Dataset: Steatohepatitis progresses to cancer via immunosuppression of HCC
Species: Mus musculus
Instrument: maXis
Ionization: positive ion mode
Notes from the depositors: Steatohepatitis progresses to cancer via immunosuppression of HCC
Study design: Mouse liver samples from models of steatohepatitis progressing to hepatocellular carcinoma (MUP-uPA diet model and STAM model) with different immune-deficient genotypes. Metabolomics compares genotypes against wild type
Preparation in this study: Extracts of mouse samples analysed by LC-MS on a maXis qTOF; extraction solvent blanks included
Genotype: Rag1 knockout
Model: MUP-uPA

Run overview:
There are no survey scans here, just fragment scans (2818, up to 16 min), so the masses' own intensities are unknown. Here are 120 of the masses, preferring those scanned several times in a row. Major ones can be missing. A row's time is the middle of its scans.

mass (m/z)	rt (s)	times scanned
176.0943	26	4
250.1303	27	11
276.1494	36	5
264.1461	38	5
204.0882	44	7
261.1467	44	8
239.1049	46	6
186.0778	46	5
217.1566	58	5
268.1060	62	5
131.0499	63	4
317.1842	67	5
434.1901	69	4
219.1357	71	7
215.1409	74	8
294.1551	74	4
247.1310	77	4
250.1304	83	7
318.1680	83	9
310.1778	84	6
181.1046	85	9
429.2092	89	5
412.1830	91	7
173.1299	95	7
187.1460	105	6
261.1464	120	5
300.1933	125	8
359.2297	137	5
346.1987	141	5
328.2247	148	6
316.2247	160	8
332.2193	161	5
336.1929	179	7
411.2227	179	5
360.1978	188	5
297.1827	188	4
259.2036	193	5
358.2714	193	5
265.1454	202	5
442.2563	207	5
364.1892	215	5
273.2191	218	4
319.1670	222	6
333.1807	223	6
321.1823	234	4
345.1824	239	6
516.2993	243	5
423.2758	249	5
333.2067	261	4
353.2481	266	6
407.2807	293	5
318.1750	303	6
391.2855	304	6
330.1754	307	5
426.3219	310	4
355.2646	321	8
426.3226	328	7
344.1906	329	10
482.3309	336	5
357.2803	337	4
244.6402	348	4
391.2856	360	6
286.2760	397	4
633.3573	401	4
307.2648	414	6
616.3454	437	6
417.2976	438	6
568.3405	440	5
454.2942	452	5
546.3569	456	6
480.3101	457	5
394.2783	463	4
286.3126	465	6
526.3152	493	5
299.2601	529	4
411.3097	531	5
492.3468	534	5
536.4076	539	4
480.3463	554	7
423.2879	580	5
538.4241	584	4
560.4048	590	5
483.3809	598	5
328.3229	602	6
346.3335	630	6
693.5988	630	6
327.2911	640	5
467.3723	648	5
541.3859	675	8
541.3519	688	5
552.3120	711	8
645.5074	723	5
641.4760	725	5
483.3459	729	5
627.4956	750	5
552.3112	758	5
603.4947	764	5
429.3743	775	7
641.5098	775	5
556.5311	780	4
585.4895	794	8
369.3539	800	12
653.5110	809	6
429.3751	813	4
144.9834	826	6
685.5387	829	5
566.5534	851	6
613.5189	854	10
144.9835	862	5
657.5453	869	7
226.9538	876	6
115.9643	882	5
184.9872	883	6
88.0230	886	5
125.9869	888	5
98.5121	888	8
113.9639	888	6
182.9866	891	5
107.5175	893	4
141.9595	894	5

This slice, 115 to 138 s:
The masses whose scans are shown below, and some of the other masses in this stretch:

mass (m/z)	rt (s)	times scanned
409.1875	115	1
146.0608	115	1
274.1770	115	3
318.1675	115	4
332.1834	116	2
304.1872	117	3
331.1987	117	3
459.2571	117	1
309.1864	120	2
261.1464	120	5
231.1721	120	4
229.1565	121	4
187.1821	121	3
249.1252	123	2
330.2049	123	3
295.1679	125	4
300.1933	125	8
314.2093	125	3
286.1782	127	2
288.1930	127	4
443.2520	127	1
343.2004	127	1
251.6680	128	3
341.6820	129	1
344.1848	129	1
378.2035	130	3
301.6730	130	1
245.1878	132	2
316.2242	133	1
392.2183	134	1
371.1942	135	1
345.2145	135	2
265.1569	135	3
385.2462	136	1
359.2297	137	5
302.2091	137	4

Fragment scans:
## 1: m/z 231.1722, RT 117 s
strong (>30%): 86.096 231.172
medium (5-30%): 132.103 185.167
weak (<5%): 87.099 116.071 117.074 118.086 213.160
Composition C11H23N2O3+; not identified further. (p = 1.00). Likely class: Carboxylic acids and derivatives.
Annotated peaks: m/z 86.096 C5H12N+; m/z 116.071 C5H10NO2+; m/z 118.086 C5H12NO2+; m/z 132.103 C6H14NO2+ (loss of C5H9NO); m/z 185.167 C10H21N2O+ (loss of CH2O2); m/z 231.172 precursor

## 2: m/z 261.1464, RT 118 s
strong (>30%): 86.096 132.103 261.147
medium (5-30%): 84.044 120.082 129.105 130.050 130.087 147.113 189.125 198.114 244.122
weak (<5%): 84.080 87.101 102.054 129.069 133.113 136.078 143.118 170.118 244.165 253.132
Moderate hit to gamma-Glutamylleucine, CC(C)CC(NC(=O)CCC(N)C(=O)O)C(=O)O; C11H20N2O5 as [M+H]+. The formula is firmer than the structure. Compound class: Organic acids and derivatives > Carboxylic acids and derivatives.
Annotated peaks: m/z 84.044 C4H6NO+; m/z 86.096 C5H12N+; m/z 102.054 C4H8NO2+; m/z 130.050 C5H8NO3+; m/z 132.103 C6H14NO2+; m/z 170.118 C9H16NO2+ (loss of C2H5NO3); m/z 198.114 C10H16NO3+ (loss of CH5NO2); m/z 244.122 C11H18NO5+ (loss of NH3); m/z 261.147 precursor

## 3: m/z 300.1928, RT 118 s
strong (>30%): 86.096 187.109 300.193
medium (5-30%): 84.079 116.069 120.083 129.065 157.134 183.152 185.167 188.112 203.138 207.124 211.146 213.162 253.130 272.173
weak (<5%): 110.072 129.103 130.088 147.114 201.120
C14H26N3O4+; most likely C14H25N3O4 as [M+H]+. No structure assigned. (p = 0.94).
Annotated peaks: m/z 86.096 C5H12N+; m/z 110.072 C5H8N3+; m/z 120.083 C8H10N+; m/z 129.065 C5H9N2O2+; m/z 130.088 C6H12NO2+; m/z 147.114 C6H15N2O2+; m/z 157.134 C8H17N2O+; m/z 185.167 C10H21N2O+; m/z 187.109 C8H15N2O3+; m/z 203.138 C9H19N2O3+ (loss of C5H7NO); m/z 211.146 C11H19N2O2+ (loss of C3H7NO2); m/z 213.162 C11H21N2O2+ (loss of C3H5NO2); m/z 300.193 precursor
Ranked candidates for C14H25N3O4 [M+H]+: Ile-Pro-Ala, CCC(C)C(N)C(=O)N1CCCC1C(=O)NC(C)C(=O)O 0.15; Leu-Pro-Ala, CC(C)CC(N)C(=O)N1CCCC1C(=O)NC(C)C(=O)O 0.10; something else 0.75

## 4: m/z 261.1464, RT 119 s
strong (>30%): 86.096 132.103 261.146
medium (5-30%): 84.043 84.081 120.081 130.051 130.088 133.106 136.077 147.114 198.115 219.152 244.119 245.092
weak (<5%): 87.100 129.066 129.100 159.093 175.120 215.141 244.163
Tentative: gamma-Glutamylleucine (C11H20N2O5, [M+H]+), CC(C)CC(NC(=O)CCC(N)C(=O)O)C(=O)O, or a close isomer. Belongs to Organic acids and derivatives > Carboxylic acids and derivatives.
Annotated peaks: m/z 84.043 C4H6NO+; m/z 86.096 C5H12N+; m/z 130.051 C5H8NO3+; m/z 132.103 C6H14NO2+; m/z 198.115 C10H16NO3+ (loss of CH5NO2); m/z 244.119 C11H18NO5+ (loss of NH3); m/z 261.146 precursor

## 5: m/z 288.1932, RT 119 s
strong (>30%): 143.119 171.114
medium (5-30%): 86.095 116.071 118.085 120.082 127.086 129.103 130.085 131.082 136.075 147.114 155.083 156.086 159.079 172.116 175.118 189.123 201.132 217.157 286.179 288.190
C13H26N3O4+; most likely C13H25N3O4 as [M+H]+. No structure assigned. (p = 0.98).
Annotated peaks: m/z 116.071 C5H10NO2+; m/z 118.085 C5H12NO2+; m/z 120.082 C8H10N+; m/z 127.086 C6H11N2O+; m/z 129.103 C6H13N2O+; m/z 131.082 C5H11N2O2+; m/z 136.075 C8H10NO+; m/z 143.119 C7H15N2O+; m/z 147.114 C6H15N2O2+; m/z 155.083 C7H11N2O2+; m/z 171.114 C8H15N2O2+; m/z 189.123 C8H17N2O3+ (loss of C5H9NO); m/z 217.157 C10H21N2O3+ (loss of C3H5NO); m/z 288.190 precursor
Ranked candidates for C13H25N3O4 [M+H]+: Gly-Leu-Val, CC(C)CC(NC(=O)CN)C(=O)NC(C(=O)O)C(C)C 0.06; Gly-Ile-Val, CCC(C)C(NC(=O)CN)C(=O)NC(C(=O)O)C(C)C 0.04; something else 0.90

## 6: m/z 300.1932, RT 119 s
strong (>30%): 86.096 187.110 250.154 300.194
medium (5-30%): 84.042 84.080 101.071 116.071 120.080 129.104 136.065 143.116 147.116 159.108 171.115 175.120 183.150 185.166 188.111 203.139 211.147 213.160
C14H26N3O4+; most likely C14H25N3O4 as [M+H]+. No structure assigned. (p = 0.92).
Annotated peaks: m/z 84.080 C5H10N+; m/z 86.096 C5H12N+; m/z 101.071 C4H9N2O+; m/z 116.071 C5H10NO2+; m/z 120.080 C8H10N+; m/z 129.104 C6H13N2O+; m/z 147.116 C11H15+; m/z 171.115 C8H15N2O2+; m/z 183.150 C10H19N2O+; m/z 185.166 C10H21N2O+; m/z 187.110 C8H15N2O3+; m/z 203.139 C9H19N2O3+ (loss of C5H7NO); m/z 211.147 C11H19N2O2+ (loss of C3H7NO2); m/z 213.160 C11H21N2O2+ (loss of C3H5NO2); m/z 250.154 C13H20N3O2+; m/z 300.194 precursor
Ranked candidates for C14H25N3O4 [M+H]+: Ile-Pro-Ala, CCC(C)C(N)C(=O)N1CCCC1C(=O)NC(C)C(=O)O 0.14; Leu-Pro-Ala, CC(C)CC(N)C(=O)N1CCCC1C(=O)NC(C)C(=O)O 0.10; something else 0.76

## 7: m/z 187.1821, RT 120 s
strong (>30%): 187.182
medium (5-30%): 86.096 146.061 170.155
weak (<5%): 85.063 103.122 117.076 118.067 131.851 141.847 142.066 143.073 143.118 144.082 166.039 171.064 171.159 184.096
C10H23N2O+; most likely C10H22N2O as [M+H]+. No structure assigned. (p = 0.97). Likely class: Carboximidic acids and derivatives.
Annotated peaks: m/z 86.096 C5H12N+; m/z 103.122 C5H15N2+ (loss of C5H8O); m/z 170.155 C10H20NO+ (loss of NH3); m/z 187.182 precursor
Ranked candidates for C10H22N2O [M+H]+: C5:0 Cadaverine, CCCCC(=O)NCCCCCN (in silico) 0.08; N-(5-aminopentyl)-3-methylbutanamide, CC(C)CC(=O)NCCCCCN (in silico) 0.04; something else 0.88

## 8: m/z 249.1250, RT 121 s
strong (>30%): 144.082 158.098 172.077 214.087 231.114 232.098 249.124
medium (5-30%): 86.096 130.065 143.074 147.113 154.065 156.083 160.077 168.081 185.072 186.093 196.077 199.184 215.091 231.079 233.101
C13H17N2O3+; most likely C13H16N2O3 as [M+H]+. No structure assigned. (p = 0.78).
Annotated peaks: m/z 86.096 C5H12N+; m/z 130.065 C9H8N+; m/z 144.082 C10H10N+; m/z 154.065 C11H8N+; m/z 156.083 C11H10N+ (loss of C2H7NO3); m/z 158.098 C11H12N+ (loss of C2H5NO3); m/z 160.077 C10H10NO+ (loss of C3H7NO2); m/z 168.081 C12H10N+; m/z 172.077 C11H10NO+ (loss of C2H7NO2); m/z 185.072 C11H9N2O+; m/z 186.093 C12H12NO+ (loss of CH5NO2); m/z 196.077 C13H10NO+ (loss of 2 H2O + NH3); m/z 214.087 C13H12NO2+ (loss of H2O + NH3); m/z 231.114 C13H15N2O2+ (loss of H2O); m/z 232.098 C13H14NO3+ (loss of NH3); m/z 249.124 precursor
Ranked candidates for C13H16N2O3 [M+H]+: 2-amino-3-[2-(2-hydroxyethyl)-1H-indol-3-yl]propanoic acid, NC(Cc1c(CCO)[nH]c2ccccc12)C(=O)O 0.19; NC(CC12OCCC1Nc1ccccc12)C(=O)O 0.03; NC(CC12CCOC1Nc1ccccc12)C(=O)O 0.03; something else 0.75

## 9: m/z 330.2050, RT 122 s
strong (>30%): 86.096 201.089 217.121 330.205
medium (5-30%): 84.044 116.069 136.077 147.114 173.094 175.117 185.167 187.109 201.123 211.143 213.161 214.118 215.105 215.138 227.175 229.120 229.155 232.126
C15H28N3O5+; most likely C15H27N3O5 as [M+H]+. No structure assigned. (p = 0.95).
Annotated peaks: m/z 84.044 C4H6NO+; m/z 86.096 C5H12N+; m/z 136.077 C8H10NO+; m/z 147.114 C6H15N2O2+; m/z 173.094 C7H13N2O3+; m/z 185.167 C10H21N2O+; m/z 187.109 C8H15N2O3+; m/z 201.089 C8H13N2O4+; m/z 201.123 C9H17N2O3+; m/z 211.143 C11H19N2O2+; m/z 213.161 C11H21N2O2+; m/z 214.118 C9H16N3O3+; m/z 215.105 C9H15N2O4+; m/z 215.138 C10H19N2O3+; m/z 217.121 C9H17N2O4+; m/z 227.175 C12H23N2O2+; m/z 229.120 C10H17N2O4+; m/z 229.155 C11H21N2O3+; m/z 330.205 precursor
Ranked candidates for C15H27N3O5 [M+H]+: Ile-Pro-Thr, CCC(C)C(N)C(=O)N1CCCC1C(=O)NC(C(=O)O)C(C)O 0.20; Leu-Pro-Thr, CC(C)CC(N)C(=O)N1CCCC1C(=O)NC(C(=O)O)C(C)O 0.06; Ile-Thr-Pro, CCC(C)C(N)C(=O)NC(C(=O)N1CCCC1C(=O)O)C(C)O 0.03; something else 0.71

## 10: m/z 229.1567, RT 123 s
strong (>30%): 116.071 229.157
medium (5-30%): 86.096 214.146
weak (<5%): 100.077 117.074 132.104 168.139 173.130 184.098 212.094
C11H21N2O3+; most likely C11H20N2O3 as [M+H]+. No structure assigned. (p = 0.99). Likely class: Carboxylic acids and derivatives.
Annotated peaks: m/z 86.096 C5H12N+; m/z 100.077 C5H10NO+; m/z 116.071 C5H10NO2+; m/z 132.104 C6H14NO2+ (loss of C5H7NO); m/z 168.139 C10H18NO+ (loss of CH3NO2); m/z 173.130 C8H17N2O2+ (loss of C3H4O); m/z 229.157 precursor
Ranked candidates for C11H20N2O3 [M+H]+: H-Ile-Pro-OH, CCC(C)C(N)C(=O)N1CCCC1C(=O)O 0.06; Leucylproline, CC(C)CC(N)C(=O)N1CCCC1C(=O)O 0.04; something else 0.90

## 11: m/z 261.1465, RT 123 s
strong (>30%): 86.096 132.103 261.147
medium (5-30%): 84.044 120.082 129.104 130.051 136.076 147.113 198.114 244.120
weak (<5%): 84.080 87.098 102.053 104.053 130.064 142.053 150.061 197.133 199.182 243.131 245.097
C11H20N2O5, [M+H]+: gamma-Glutamylleucine or an isomer (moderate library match). CC(C)CC(NC(=O)CCC(N)C(=O)O)C(=O)O. Belongs to Carboxylic acids and derivatives.
Annotated peaks: m/z 84.044 C4H6NO+; m/z 86.096 C5H12N+; m/z 130.051 C5H8NO3+; m/z 132.103 C6H14NO2+; m/z 198.114 C10H16NO3+ (loss of CH5NO2); m/z 244.120 C11H18NO5+ (loss of NH3); m/z 261.147 precursor

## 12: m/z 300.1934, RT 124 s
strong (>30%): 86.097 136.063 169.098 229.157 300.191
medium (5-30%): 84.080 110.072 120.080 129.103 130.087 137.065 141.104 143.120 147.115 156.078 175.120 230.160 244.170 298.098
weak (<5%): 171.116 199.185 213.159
C14H26N3O4+; most likely C14H25N3O4 as [M+H]+. No structure assigned. (p = 0.95).
Annotated peaks: m/z 84.080 C5H10N+; m/z 86.097 C5H12N+; m/z 110.072 C5H8N3+; m/z 120.080 C8H10N+; m/z 129.103 C6H13N2O+; m/z 130.087 C6H12NO2+; m/z 136.063 C4H10NO4+; m/z 141.104 C7H13N2O+; m/z 143.120 C7H15N2O+; m/z 147.115 C6H15N2O2+; m/z 156.078 C6H10N3O2+; m/z 169.098 C8H13N2O2+; m/z 171.116 C13H15+; m/z 213.159 C11H21N2O2+ (loss of C3H5NO2); m/z 229.157 C11H21N2O3+ (loss of C3H5NO); m/z 300.191 precursor
Ranked candidates for C14H25N3O4 [M+H]+: Ala-Pro-Ile, CCC(C)C(NC(=O)C1CCCN1C(=O)C(C)N)C(=O)O 0.14; Ala-Pro-Leu, CC(C)CC(NC(=O)C1CCCN1C(=O)C(C)N)C(=O)O 0.07; something else 0.79

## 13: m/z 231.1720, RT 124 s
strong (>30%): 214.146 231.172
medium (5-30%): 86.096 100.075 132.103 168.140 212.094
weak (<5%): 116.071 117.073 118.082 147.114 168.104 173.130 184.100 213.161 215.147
C11H23N2O3+; most likely C11H22N2O3 as [M+H]+. No structure assigned. (p = 0.99). Likely class: Carboxylic acids and derivatives.
Annotated peaks: m/z 86.096 C5H12N+; m/z 100.075 C5H10NO+; m/z 116.071 C5H10NO2+; m/z 132.103 C6H14NO2+ (loss of C5H9NO); m/z 147.114 C6H15N2O2+ (loss of C5H8O); m/z 168.140 C10H18NO+ (loss of CH5NO2); m/z 173.130 C8H17N2O2+ (loss of C3H6O); m/z 214.146 C11H20NO3+ (loss of NH3); m/z 231.172 precursor
Ranked candidates for C11H22N2O3 [M+H]+: 2-(5-aminopentanoylamino)-4-methylpentanoic acid, CC(C)CC(NC(=O)CCCCN)C(=O)O 0.36; 2-(5-aminopentanoylamino)-3-methylpentanoic acid, CCC(C)C(NC(=O)CCCCN)C(=O)O (in silico) 0.03; something else 0.61

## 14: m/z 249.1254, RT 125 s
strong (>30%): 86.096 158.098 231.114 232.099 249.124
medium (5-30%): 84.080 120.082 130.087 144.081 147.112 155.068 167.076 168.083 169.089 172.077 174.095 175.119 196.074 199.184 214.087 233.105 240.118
Tentative composition C13H17N2O3+. This ion alone may not settle the call. (p = 0.81).
Annotated peaks: m/z 84.080 C5H10N+; m/z 86.096 C5H12N+; m/z 120.082 C8H10N+; m/z 130.087 C6H12NO2+; m/z 144.081 C10H10N+; m/z 158.098 C11H12N+ (loss of C2H5NO3); m/z 168.083 C12H10N+; m/z 172.077 C11H10NO+ (loss of C2H7NO2); m/z 214.087 C13H12NO2+ (loss of H2O + NH3); m/z 231.114 C13H15N2O2+ (loss of H2O); m/z 232.099 C13H14NO3+ (loss of NH3); m/z 249.124 precursor

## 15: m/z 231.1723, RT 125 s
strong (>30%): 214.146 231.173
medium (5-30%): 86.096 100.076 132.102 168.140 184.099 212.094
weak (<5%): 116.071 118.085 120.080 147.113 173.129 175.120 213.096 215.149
C11H23N2O3+; most likely C11H22N2O3 as [M+H]+. No structure assigned. (p = 0.99). Likely class: Carboxylic acids and derivatives.
Annotated peaks: m/z 86.096 C5H12N+; m/z 100.076 C5H10NO+; m/z 116.071 C5H10NO2+; m/z 120.080 C8H10N+; m/z 132.102 C6H14NO2+ (loss of C5H9NO); m/z 147.113 C6H15N2O2+ (loss of C5H8O); m/z 168.140 C10H18NO+ (loss of CH5NO2); m/z 173.129 C8H17N2O2+ (loss of C3H6O); m/z 214.146 C11H20NO3+ (loss of NH3); m/z 231.173 precursor
Ranked candidates for C11H22N2O3 [M+H]+: 2-(5-aminopentanoylamino)-4-methylpentanoic acid, CC(C)CC(NC(=O)CCCCN)C(=O)O 0.36; 2-(5-aminopentanoylamino)-3-methylpentanoic acid, CCC(C)C(NC(=O)CCCCN)C(=O)O (in silico) 0.03; something else 0.61

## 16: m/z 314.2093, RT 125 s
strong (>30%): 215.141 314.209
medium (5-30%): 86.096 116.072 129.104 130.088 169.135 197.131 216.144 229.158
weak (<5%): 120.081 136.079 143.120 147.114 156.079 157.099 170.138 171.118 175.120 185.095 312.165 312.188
C15H28N3O4+; most likely C15H27N3O4 as [M+H]+. No structure assigned. (p = 0.92).
Annotated peaks: m/z 86.096 C5H12N+; m/z 116.072 C5H10NO2+; m/z 120.081 C8H10N+; m/z 129.104 C6H13N2O+; m/z 130.088 C6H12NO2+; m/z 143.120 C7H15N2O+; m/z 147.114 C6H15N2O2+; m/z 157.099 C7H13N2O2+; m/z 169.135 C9H17N2O+; m/z 185.095 C8H13N2O3+; m/z 197.131 C10H17N2O2+; m/z 215.141 C10H19N2O3+ (loss of C5H9NO); m/z 314.209 precursor
Ranked candidates for C15H27N3O4 [M+H]+: Val-Pro-Val, CC(C)C(N)C(=O)N1CCCC1C(=O)NC(C(=O)O)C(C)C 0.10; something else 0.90

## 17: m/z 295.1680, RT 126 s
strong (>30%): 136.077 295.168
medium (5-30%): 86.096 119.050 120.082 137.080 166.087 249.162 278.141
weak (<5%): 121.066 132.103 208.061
Putatively H-Tyr-Leu-OH (C15H22N2O4, [M+H]+): CC(C)CC(NC(=O)C(N)Cc1ccc(O)cc1)C(=O)O The isomer H-Tyr-Ile-OH (CCC(C)C(NC(=O)C(N)Cc1ccc(O)cc1)C(=O)O) fits about as well. Compound class: Carboxylic acids and derivatives.
Annotated peaks: m/z 86.096 C5H12N+; m/z 119.050 C8H7O+; m/z 120.082 C8H10N+; m/z 121.066 C8H9O+; m/z 132.103 C6H14NO2+; m/z 136.077 C8H10NO+; m/z 166.087 C9H12NO2+; m/z 249.162 C14H21N2O2+ (loss of CH2O2); m/z 278.141 C15H20NO4+ (loss of NH3); m/z 295.168 precursor

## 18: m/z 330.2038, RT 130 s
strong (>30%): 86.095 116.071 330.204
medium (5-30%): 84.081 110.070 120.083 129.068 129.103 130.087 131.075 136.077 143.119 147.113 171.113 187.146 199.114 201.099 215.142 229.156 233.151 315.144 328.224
Tentative composition C15H28N3O5+. (p = 0.53).
Annotated peaks: m/z 84.081 C5H10N+; m/z 86.095 C5H12N+; m/z 110.070 C5H8N3+; m/z 116.071 C5H10NO2+; m/z 120.083 C8H10N+; m/z 129.068 C5H9N2O2+; m/z 129.103 C6H13N2O+; m/z 130.087 C6H12NO2+; m/z 136.077 C8H10NO+; m/z 143.119 C7H15N2O+; m/z 147.113 C6H15N2O2+; m/z 171.113 C8H15N2O2+; m/z 187.146 C9H19N2O2+; m/z 199.114 C14H15O+; m/z 229.156 C11H21N2O3+; m/z 233.151 C10H21N2O4+ (loss of C5H7NO); m/z 330.204 precursor
Ranked candidates for C15H27N3O5 [M+H]+: Ile-Thr-Pro, CCC(C)C(N)C(=O)NC(C(=O)N1CCCC1C(=O)O)C(C)O 0.22; Leu-Thr-Pro, CC(C)CC(N)C(=O)NC(C(=O)N1CCCC1C(=O)O)C(C)O 0.08; Thr-Ile-Pro, CCC(C)C(NC(=O)C(N)C(C)O)C(=O)N1CCCC1C(=O)O 0.07; Thr-Leu-Pro, CC(C)CC(NC(=O)C(N)C(C)O)C(=O)N1CCCC1C(=O)O 0.04; something else 0.59

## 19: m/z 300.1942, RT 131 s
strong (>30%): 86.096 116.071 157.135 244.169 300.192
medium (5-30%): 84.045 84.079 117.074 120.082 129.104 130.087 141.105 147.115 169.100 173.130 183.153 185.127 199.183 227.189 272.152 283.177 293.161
C14H26N3O4+; most likely C14H25N3O4 as [M+H]+. No structure assigned. (p = 0.94).
Annotated peaks: m/z 84.045 C4H6NO+; m/z 86.096 C5H12N+; m/z 116.071 C5H10NO2+; m/z 120.082 C8H10N+; m/z 129.104 C6H13N2O+; m/z 130.087 C6H12NO2+; m/z 147.115 C6H15N2O2+; m/z 157.135 C8H17N2O+; m/z 169.100 C8H13N2O2+; m/z 173.130 C8H17N2O2+; m/z 199.183 C11H23N2O+; m/z 244.169 C11H22N3O3+ (loss of C3H4O); m/z 300.192 precursor

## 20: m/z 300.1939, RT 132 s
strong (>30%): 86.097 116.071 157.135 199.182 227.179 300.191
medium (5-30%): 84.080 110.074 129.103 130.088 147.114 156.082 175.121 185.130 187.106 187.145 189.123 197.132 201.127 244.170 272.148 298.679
C14H26N3O4+; most likely C14H25N3O4 as [M+H]+. No structure assigned. (p = 0.96).
Annotated peaks: m/z 84.080 C5H10N+; m/z 86.097 C5H12N+; m/z 116.071 C5H10NO2+; m/z 129.103 C6H13N2O+; m/z 130.088 C6H12NO2+; m/z 147.114 C6H15N2O2+; m/z 156.082 C11H10N+; m/z 157.135 C8H17N2O+; m/z 185.130 C9H17N2O2+; m/z 187.145 C9H19N2O2+; m/z 189.123 C8H17N2O3+; m/z 199.182 C11H23N2O+; m/z 300.191 precursor

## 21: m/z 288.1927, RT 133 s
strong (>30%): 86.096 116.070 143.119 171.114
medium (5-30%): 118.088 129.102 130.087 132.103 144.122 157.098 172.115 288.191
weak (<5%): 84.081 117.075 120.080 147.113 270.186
C13H26N3O4+; most likely C13H25N3O4 as [M+H]+. No structure assigned. (p = 0.99).
Annotated peaks: m/z 86.096 C5H12N+; m/z 116.070 C5H10NO2+; m/z 118.088 C5H12NO2+; m/z 129.102 C6H13N2O+; m/z 130.087 C6H12NO2+; m/z 132.103 C6H14NO2+; m/z 143.119 C7H15N2O+; m/z 157.098 C7H13N2O2+; m/z 171.114 C8H15N2O2+; m/z 288.191 precursor
Ranked candidates for C13H25N3O4 [M+H]+: Gly-Ile-Val, CCC(C)C(NC(=O)CN)C(=O)NC(C(=O)O)C(C)C 0.17; Gly-Leu-Val, CC(C)CC(NC(=O)CN)C(=O)NC(C(=O)O)C(C)C 0.09; Gly-Val-Ile, CCC(C)C(NC(=O)C(NC(=O)CN)C(C)C)C(=O)O 0.03; something else 0.71

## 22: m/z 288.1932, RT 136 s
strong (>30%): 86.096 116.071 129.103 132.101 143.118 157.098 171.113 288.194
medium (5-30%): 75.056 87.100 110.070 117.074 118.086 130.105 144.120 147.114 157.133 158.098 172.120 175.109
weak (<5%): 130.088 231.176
C13H26N3O4+; most likely C13H25N3O4 as [M+H]+. No structure assigned. (p = 0.99). Likely class: Carboxylic acids and derivatives.
Annotated peaks: m/z 75.056 C2H7N2O+; m/z 86.096 C5H12N+; m/z 110.070 C5H8N3+; m/z 116.071 C5H10NO2+; m/z 118.086 C5H12NO2+; m/z 129.103 C6H13N2O+; m/z 130.088 C6H12NO2+; m/z 132.101 C6H14NO2+; m/z 143.118 C7H15N2O+; m/z 147.114 C6H15N2O2+; m/z 157.098 C7H13N2O2+; m/z 157.133 C8H17N2O+; m/z 158.098 C11H12N+; m/z 171.113 C8H15N2O2+; m/z 175.109 C7H15N2O3+; m/z 288.194 precursor
Ranked candidates for C13H25N3O4 [M+H]+: Gly-Val-Leu, CC(C)CC(NC(=O)C(NC(=O)CN)C(C)C)C(=O)O 0.16; Gly-Leu-Val, CC(C)CC(NC(=O)CN)C(=O)NC(C(=O)O)C(C)C 0.11; Gly-Val-Ile, CCC(C)C(NC(=O)C(NC(=O)CN)C(C)C)C(=O)O 0.09; Gly-Ile-Val, CCC(C)C(NC(=O)CN)C(=O)NC(C(=O)O)C(C)C 0.07; something else 0.57

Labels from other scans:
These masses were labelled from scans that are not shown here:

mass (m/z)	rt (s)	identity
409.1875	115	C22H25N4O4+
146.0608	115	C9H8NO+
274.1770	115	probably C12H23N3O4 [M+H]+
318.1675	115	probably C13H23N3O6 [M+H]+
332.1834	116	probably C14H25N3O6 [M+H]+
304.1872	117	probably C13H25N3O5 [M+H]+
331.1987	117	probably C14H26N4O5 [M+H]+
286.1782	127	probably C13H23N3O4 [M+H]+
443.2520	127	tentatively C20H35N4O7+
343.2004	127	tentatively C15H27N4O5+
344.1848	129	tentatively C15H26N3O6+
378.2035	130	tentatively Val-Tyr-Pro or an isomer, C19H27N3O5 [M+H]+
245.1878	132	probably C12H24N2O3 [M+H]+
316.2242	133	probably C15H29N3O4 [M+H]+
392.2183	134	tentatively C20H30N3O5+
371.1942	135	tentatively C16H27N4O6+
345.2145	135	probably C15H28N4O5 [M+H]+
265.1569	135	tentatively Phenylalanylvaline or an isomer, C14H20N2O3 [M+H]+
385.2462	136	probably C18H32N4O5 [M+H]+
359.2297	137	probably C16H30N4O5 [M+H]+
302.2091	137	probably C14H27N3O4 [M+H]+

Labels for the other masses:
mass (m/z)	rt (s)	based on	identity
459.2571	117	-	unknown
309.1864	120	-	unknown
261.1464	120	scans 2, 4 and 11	tentatively gamma-Glutamylleucine or an isomer, C11H20N2O5 [M+H]+
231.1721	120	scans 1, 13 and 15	probably C11H22N2O3 [M+H]+
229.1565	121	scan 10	probably C11H20N2O3 [M+H]+
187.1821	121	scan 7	probably C10H22N2O [M+H]+
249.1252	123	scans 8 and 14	probably C13H16N2O3 [M+H]+
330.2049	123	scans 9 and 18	probably C15H27N3O5 [M+H]+
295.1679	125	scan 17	putatively H-Tyr-Leu-OH or an isomer, C15H22N2O4 [M+H]+
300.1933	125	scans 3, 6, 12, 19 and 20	probably C14H25N3O4 [M+H]+
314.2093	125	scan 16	probably C15H27N3O4 [M+H]+
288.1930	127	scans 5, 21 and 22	probably C13H25N3O4 [M+H]+
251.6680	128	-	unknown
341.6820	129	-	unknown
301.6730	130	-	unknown